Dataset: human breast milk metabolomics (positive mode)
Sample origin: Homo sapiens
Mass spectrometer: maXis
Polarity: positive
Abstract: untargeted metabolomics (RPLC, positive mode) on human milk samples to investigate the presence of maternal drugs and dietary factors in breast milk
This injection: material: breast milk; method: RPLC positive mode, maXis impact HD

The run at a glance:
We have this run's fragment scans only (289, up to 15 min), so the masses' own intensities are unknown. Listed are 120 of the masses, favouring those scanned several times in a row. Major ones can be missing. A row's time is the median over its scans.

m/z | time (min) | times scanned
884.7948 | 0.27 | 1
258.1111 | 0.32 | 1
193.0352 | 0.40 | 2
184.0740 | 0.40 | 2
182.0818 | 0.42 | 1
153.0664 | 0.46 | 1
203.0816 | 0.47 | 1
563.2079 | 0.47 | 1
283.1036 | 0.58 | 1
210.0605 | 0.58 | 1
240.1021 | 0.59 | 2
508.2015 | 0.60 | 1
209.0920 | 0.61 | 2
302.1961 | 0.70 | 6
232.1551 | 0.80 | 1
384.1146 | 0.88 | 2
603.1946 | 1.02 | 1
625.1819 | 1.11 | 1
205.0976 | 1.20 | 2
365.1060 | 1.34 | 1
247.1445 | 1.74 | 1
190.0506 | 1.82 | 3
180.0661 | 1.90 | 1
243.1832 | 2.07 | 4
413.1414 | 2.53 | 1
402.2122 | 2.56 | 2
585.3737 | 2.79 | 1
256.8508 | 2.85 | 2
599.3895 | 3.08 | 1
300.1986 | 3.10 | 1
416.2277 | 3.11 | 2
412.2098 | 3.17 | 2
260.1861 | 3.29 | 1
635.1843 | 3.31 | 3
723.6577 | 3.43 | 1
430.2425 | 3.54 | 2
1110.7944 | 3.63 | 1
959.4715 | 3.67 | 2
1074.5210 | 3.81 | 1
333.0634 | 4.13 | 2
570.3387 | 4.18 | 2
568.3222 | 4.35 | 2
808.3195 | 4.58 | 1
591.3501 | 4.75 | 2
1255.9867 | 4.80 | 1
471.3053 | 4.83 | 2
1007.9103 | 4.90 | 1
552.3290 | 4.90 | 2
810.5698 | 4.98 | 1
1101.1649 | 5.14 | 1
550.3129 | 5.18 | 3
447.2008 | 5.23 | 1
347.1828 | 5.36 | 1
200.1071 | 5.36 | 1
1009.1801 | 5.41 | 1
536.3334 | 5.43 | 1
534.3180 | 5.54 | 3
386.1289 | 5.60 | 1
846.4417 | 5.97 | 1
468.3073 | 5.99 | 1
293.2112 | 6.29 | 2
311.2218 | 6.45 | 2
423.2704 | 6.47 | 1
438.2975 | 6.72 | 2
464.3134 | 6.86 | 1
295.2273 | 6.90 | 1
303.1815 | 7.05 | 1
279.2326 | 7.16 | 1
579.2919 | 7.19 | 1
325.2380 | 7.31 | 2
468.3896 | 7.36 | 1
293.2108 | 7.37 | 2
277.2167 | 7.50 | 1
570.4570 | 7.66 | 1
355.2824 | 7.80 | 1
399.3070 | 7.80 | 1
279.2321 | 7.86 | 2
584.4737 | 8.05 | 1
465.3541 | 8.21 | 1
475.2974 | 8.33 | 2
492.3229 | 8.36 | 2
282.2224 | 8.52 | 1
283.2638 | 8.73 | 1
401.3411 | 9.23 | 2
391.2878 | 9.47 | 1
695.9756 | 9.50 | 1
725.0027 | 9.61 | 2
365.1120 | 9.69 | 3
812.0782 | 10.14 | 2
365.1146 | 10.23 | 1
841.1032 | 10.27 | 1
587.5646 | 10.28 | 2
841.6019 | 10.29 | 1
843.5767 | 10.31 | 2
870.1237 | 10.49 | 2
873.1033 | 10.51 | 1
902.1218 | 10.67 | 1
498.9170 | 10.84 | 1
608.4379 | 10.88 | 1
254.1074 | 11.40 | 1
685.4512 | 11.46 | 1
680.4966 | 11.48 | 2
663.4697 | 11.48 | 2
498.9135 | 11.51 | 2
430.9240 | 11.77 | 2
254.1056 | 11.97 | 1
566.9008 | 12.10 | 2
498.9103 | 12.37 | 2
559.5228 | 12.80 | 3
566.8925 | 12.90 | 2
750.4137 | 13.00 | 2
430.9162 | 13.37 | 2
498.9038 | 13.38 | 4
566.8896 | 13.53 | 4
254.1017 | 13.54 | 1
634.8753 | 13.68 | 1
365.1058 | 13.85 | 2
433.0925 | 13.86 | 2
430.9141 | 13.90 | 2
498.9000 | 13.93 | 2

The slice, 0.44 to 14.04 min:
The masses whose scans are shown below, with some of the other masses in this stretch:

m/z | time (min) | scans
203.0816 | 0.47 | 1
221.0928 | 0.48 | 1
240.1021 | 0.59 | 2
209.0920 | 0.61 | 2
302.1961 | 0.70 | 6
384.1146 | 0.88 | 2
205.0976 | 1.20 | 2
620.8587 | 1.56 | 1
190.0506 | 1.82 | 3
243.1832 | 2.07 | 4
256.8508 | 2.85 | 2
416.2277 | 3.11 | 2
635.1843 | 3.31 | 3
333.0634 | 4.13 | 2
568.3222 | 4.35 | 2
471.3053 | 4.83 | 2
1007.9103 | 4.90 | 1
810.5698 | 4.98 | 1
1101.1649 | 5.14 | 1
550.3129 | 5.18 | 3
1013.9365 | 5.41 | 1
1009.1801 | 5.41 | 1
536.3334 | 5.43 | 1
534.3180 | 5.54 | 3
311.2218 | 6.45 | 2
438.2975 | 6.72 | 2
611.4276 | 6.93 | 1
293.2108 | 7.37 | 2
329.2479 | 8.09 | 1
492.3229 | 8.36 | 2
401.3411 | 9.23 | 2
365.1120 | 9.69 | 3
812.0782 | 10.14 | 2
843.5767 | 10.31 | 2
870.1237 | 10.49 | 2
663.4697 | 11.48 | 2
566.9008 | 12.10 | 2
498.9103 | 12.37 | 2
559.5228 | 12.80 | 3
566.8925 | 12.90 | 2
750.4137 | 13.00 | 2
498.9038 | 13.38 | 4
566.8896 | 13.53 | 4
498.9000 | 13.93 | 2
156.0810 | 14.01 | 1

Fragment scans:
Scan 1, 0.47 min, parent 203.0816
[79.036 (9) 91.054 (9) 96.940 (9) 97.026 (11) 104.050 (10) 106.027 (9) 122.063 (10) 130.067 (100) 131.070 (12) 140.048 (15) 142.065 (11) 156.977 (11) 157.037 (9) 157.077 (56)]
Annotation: Likely formula C11H10N2O2 ([M+H]+, ion C11H11N2O2+).
Peak formulas, by exact mass:
- m/z 157.077 C10H9N2+ (loss of CH2O2)
- m/z 142.065 C10H8N+ (loss of CH3NO2)
- m/z 130.067 C9H8N+ (loss of C2H3NO2)
- m/z 104.050 C7H6N+ (loss of C4H5NO2)
- m/z 91.054 C7H7+

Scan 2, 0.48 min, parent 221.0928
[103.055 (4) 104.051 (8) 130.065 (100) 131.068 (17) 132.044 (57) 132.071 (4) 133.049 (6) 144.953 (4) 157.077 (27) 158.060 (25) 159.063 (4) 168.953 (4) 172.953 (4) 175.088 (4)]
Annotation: The ion is C11H13N2O3+.
Peak formulas, by exact mass:
- m/z 158.060 C10H8NO+ (loss of CH5NO2)
- m/z 157.077 C10H9N2+ (loss of CH2O2 + H2O)
- m/z 132.044 C8H6NO+ (loss of C3H7NO2)
- m/z 130.065 C9H8N+ (loss of C2H5NO3)
- m/z 104.051 C7H6N+

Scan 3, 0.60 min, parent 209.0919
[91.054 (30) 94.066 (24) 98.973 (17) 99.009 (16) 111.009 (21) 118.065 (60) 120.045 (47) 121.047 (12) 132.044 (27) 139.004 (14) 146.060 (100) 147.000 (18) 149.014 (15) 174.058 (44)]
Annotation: Likely formula C10H12N2O3 ([M+H]+, ion C10H13N2O3+).
Ranked candidates for C10H12N2O3 [M+H]+:
- Kynurenine, Nc1ccccc1C(=O)CC(N)C(=O)O: 0.28
- something else: 0.72
Peak formulas, by exact mass:
- m/z 146.060 C9H8NO+ (loss of CH5NO2)
- m/z 132.044 C8H6NO+ (loss of C2H7NO2)
- m/z 120.045 C7H6NO+ (loss of C3H7NO2)
- m/z 118.065 C8H8N+ (loss of C2H5NO3)
- m/z 111.009 C5H3O3+ (loss of C5H10N2)
- m/z 99.009 C4H3O3+
- m/z 94.066 C6H8N+
- m/z 91.054 C7H7+

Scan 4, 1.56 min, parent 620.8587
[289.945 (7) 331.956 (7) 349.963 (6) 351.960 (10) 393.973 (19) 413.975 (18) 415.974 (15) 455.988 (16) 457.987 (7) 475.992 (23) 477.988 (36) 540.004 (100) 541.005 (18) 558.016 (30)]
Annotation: Reads as inorganic or metal-containing ion.

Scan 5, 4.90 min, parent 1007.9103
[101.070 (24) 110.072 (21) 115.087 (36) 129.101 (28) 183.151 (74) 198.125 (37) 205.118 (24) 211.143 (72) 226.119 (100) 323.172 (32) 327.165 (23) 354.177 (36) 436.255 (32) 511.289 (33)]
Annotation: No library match. No formula scored well. Small ions: 115.087 C5H11N2O+, 101.070 C4H9N2O+.

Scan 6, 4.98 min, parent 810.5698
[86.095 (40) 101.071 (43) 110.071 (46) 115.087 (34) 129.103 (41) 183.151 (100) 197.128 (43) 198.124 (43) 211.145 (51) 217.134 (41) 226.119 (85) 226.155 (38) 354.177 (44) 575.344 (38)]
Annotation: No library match. No formula scored well. Small ions: 115.087 C5H11N2O+, 101.071 C4H9N2O+, 86.095 C5H12N+. Often a marker: 86.095 (leucine or isoleucine immonium); isomers are possible.

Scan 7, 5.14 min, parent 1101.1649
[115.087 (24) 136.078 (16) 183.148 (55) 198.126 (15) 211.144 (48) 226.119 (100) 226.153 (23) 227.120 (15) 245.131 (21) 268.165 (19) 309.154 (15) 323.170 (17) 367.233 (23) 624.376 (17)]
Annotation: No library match. No formula scored well. Small ions: 115.087 C5H11N2O+.

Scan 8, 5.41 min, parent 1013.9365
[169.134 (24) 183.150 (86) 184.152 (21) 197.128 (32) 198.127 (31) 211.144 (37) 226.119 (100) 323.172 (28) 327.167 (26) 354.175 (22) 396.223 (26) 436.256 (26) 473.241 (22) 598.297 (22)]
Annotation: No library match. No formula scored well.

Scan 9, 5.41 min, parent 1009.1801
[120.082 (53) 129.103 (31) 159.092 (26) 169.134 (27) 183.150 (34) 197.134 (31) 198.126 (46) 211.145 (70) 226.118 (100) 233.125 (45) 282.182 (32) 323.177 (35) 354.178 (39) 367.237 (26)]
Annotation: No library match. No formula scored well. Small ions: 120.082 C8H10N+. Often a marker: 120.082 (phenylalanine immonium); isomers are possible.

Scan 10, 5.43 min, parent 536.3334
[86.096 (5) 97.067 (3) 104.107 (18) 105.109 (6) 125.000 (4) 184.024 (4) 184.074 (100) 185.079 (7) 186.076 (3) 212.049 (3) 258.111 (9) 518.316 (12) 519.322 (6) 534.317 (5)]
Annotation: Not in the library, but it fragments like LPC 18:2 offset by +15.9949 = +O. Ion C26H51NO8P+, neutral C26H50NO8P. The scaffold is a hypothesis.
Peak formulas, by exact mass:
- m/z 184.074 C5H15NO4P+
- m/z 125.000 C2H6O4P+
- m/z 104.107 C5H14NO+
- m/z 86.096 C5H12N+

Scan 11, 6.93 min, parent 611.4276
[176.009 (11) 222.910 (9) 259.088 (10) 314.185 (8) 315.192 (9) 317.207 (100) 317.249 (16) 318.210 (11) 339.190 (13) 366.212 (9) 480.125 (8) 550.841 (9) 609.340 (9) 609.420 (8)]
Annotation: The ion is C36H60NaO6+. This ion alone may not settle the call.
Peak formulas, by exact mass:
- m/z 339.190 C20H28NaO3+
- m/z 317.249 C21H33O2+
- m/z 317.207 C18H30NaO3+
- m/z 315.192 C18H28NaO3+

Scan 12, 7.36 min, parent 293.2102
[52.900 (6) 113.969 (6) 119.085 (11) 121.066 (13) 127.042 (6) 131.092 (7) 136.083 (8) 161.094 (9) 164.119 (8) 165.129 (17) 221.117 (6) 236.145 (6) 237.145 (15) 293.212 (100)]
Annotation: The ion is C18H29O3+. A better scan would help confirm this.

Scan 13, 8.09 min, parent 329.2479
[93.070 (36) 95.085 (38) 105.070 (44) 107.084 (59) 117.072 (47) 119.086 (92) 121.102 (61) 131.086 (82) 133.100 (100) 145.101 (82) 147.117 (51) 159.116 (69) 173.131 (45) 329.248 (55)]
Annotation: Tentative: FA 22:6 (C22H32O2, [M+H]+).
Peak formulas, by exact mass:
- m/z 329.248 precursor
- m/z 159.116 C12H15+
- m/z 147.117 C11H15+
- m/z 145.101 C11H13+
- m/z 133.100 C10H13+
- m/z 131.086 C10H11+
- m/z 121.102 C9H13+
- m/z 119.086 C9H11+
- m/z 107.084 C8H11+
- m/z 105.070 C8H9+
- m/z 95.085 C7H11+
- m/z 93.070 C7H9+

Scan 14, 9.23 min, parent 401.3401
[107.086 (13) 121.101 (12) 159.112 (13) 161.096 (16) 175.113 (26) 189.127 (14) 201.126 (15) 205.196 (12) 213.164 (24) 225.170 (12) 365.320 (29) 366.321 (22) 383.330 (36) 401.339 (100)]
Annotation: Likely 7-Oxocholesterol, CC(C)CCCC(C)C1CCC2C3C(=O)C=C4CC(O)CCC4(C)C3CCC12C or a close isomer (C27H44O2, [M+H]+).
Ranked candidates for C27H44O2 [M+H]+:
- 7-Oxocholesterol, CC(C)CCCC(C)C1CCC2C3C(=O)C=C4CC(O)CCC4(C)C3CCC12C: 0.41
- cholesta-5,7-dien-3beta,25-diol, CC(CCCC(C)(C)O)C1CCC2C3=CC=C4CC(O)CCC4(C)C3CCC21C: 0.08
- 5.alpha.Cholest-7-ene-3.beta.ol-6-one, CC(C)CCCC(C)C1CCC2C3=CC(=O)C4CC(O)CCC4(C)C3CCC21C: 0.07
- CCCCCCCCC1CCC2C3C(=O)C=C4CC(O)CCC4(C)C3CCC12C: 0.06
- CC(C)CCCC(C)C1CCC2C3C(C=O)=C4CC(O)CCC4(C)C3CCC12C: 0.05
- something else: 0.33
Peak formulas, by exact mass:
- m/z 401.339 precursor
- m/z 383.330 C27H43O+ (loss of H2O)
- m/z 365.320 C27H41+ (loss of 2 H2O)
- m/z 213.164 C16H21+
- m/z 205.196 C15H25+
- m/z 189.127 C13H17O+
- m/z 175.113 C12H15O+
- m/z 161.096 C11H13O+
- m/z 121.101 C9H13+
- m/z 107.086 C8H11+

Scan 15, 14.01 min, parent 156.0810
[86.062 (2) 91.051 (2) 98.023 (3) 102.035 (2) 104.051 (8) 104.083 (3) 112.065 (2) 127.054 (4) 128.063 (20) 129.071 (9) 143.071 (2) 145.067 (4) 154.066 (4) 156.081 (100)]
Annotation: Likely formula C11H9N ([M+H]+, ion C11H10N+).
Ranked candidates for C11H9N [M+H]+:
- 4-phenylpyridine, c1ccc(-c2ccncc2)cc1: 0.12
- something else: 0.88
Peak formulas, by exact mass:
- m/z 156.081 precursor
- m/z 129.071 C10H9+ (loss of HCN)
- m/z 127.054 C10H7+ (loss of CH3N)
- m/z 104.051 C7H6N+ (loss of C4H4)
- m/z 102.035 C7H4N+ (loss of C4H6)

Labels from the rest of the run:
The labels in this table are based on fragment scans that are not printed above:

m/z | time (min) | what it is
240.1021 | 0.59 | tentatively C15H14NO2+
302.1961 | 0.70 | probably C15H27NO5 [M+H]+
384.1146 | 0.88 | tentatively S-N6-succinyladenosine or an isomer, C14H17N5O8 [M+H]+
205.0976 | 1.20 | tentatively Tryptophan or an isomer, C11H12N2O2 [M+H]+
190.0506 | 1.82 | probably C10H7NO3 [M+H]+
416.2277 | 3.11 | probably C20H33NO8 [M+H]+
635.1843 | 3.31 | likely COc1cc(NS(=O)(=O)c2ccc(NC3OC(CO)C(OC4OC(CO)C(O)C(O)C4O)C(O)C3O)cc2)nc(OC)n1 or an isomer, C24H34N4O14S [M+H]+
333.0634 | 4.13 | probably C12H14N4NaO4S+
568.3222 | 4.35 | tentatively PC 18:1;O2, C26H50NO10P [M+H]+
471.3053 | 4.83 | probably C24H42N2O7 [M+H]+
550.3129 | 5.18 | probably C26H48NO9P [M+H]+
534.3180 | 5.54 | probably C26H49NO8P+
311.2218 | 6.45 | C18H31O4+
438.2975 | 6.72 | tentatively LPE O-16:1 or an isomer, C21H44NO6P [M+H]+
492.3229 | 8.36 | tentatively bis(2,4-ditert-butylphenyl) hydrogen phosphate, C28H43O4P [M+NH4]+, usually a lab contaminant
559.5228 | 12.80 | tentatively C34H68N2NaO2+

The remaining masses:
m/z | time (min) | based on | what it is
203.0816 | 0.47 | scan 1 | probably C11H10N2O2 [M+H]+
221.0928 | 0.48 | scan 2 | C11H13N2O3+
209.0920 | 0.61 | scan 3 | probably C10H12N2O3 [M+H]+
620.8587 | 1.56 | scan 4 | probably an inorganic or metal-containing ion
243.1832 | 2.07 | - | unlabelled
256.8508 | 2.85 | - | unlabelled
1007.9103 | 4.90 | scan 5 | unlabelled
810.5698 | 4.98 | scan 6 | unlabelled
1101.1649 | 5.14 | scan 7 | unlabelled
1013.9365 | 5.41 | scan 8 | unlabelled
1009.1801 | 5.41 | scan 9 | unlabelled
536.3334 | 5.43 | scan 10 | C26H51NO8P+
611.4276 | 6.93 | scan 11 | probably C36H60NaO6+
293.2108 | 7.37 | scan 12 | probably C18H29O3+
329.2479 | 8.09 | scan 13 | tentatively FA 22:6 or an isomer, C22H32O2 [M+H]+
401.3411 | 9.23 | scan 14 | likely 7-Oxocholesterol or an isomer, C27H44O2 [M+H]+
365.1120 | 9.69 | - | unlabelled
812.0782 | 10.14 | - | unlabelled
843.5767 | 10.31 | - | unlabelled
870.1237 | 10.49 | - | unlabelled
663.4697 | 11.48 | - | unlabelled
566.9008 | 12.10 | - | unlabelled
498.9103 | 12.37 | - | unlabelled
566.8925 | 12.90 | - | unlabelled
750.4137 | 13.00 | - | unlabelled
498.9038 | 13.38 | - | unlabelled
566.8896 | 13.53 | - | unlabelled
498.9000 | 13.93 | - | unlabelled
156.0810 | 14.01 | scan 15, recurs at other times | probably C11H9N [M+H]+ (perhaps background, or a peak's tail)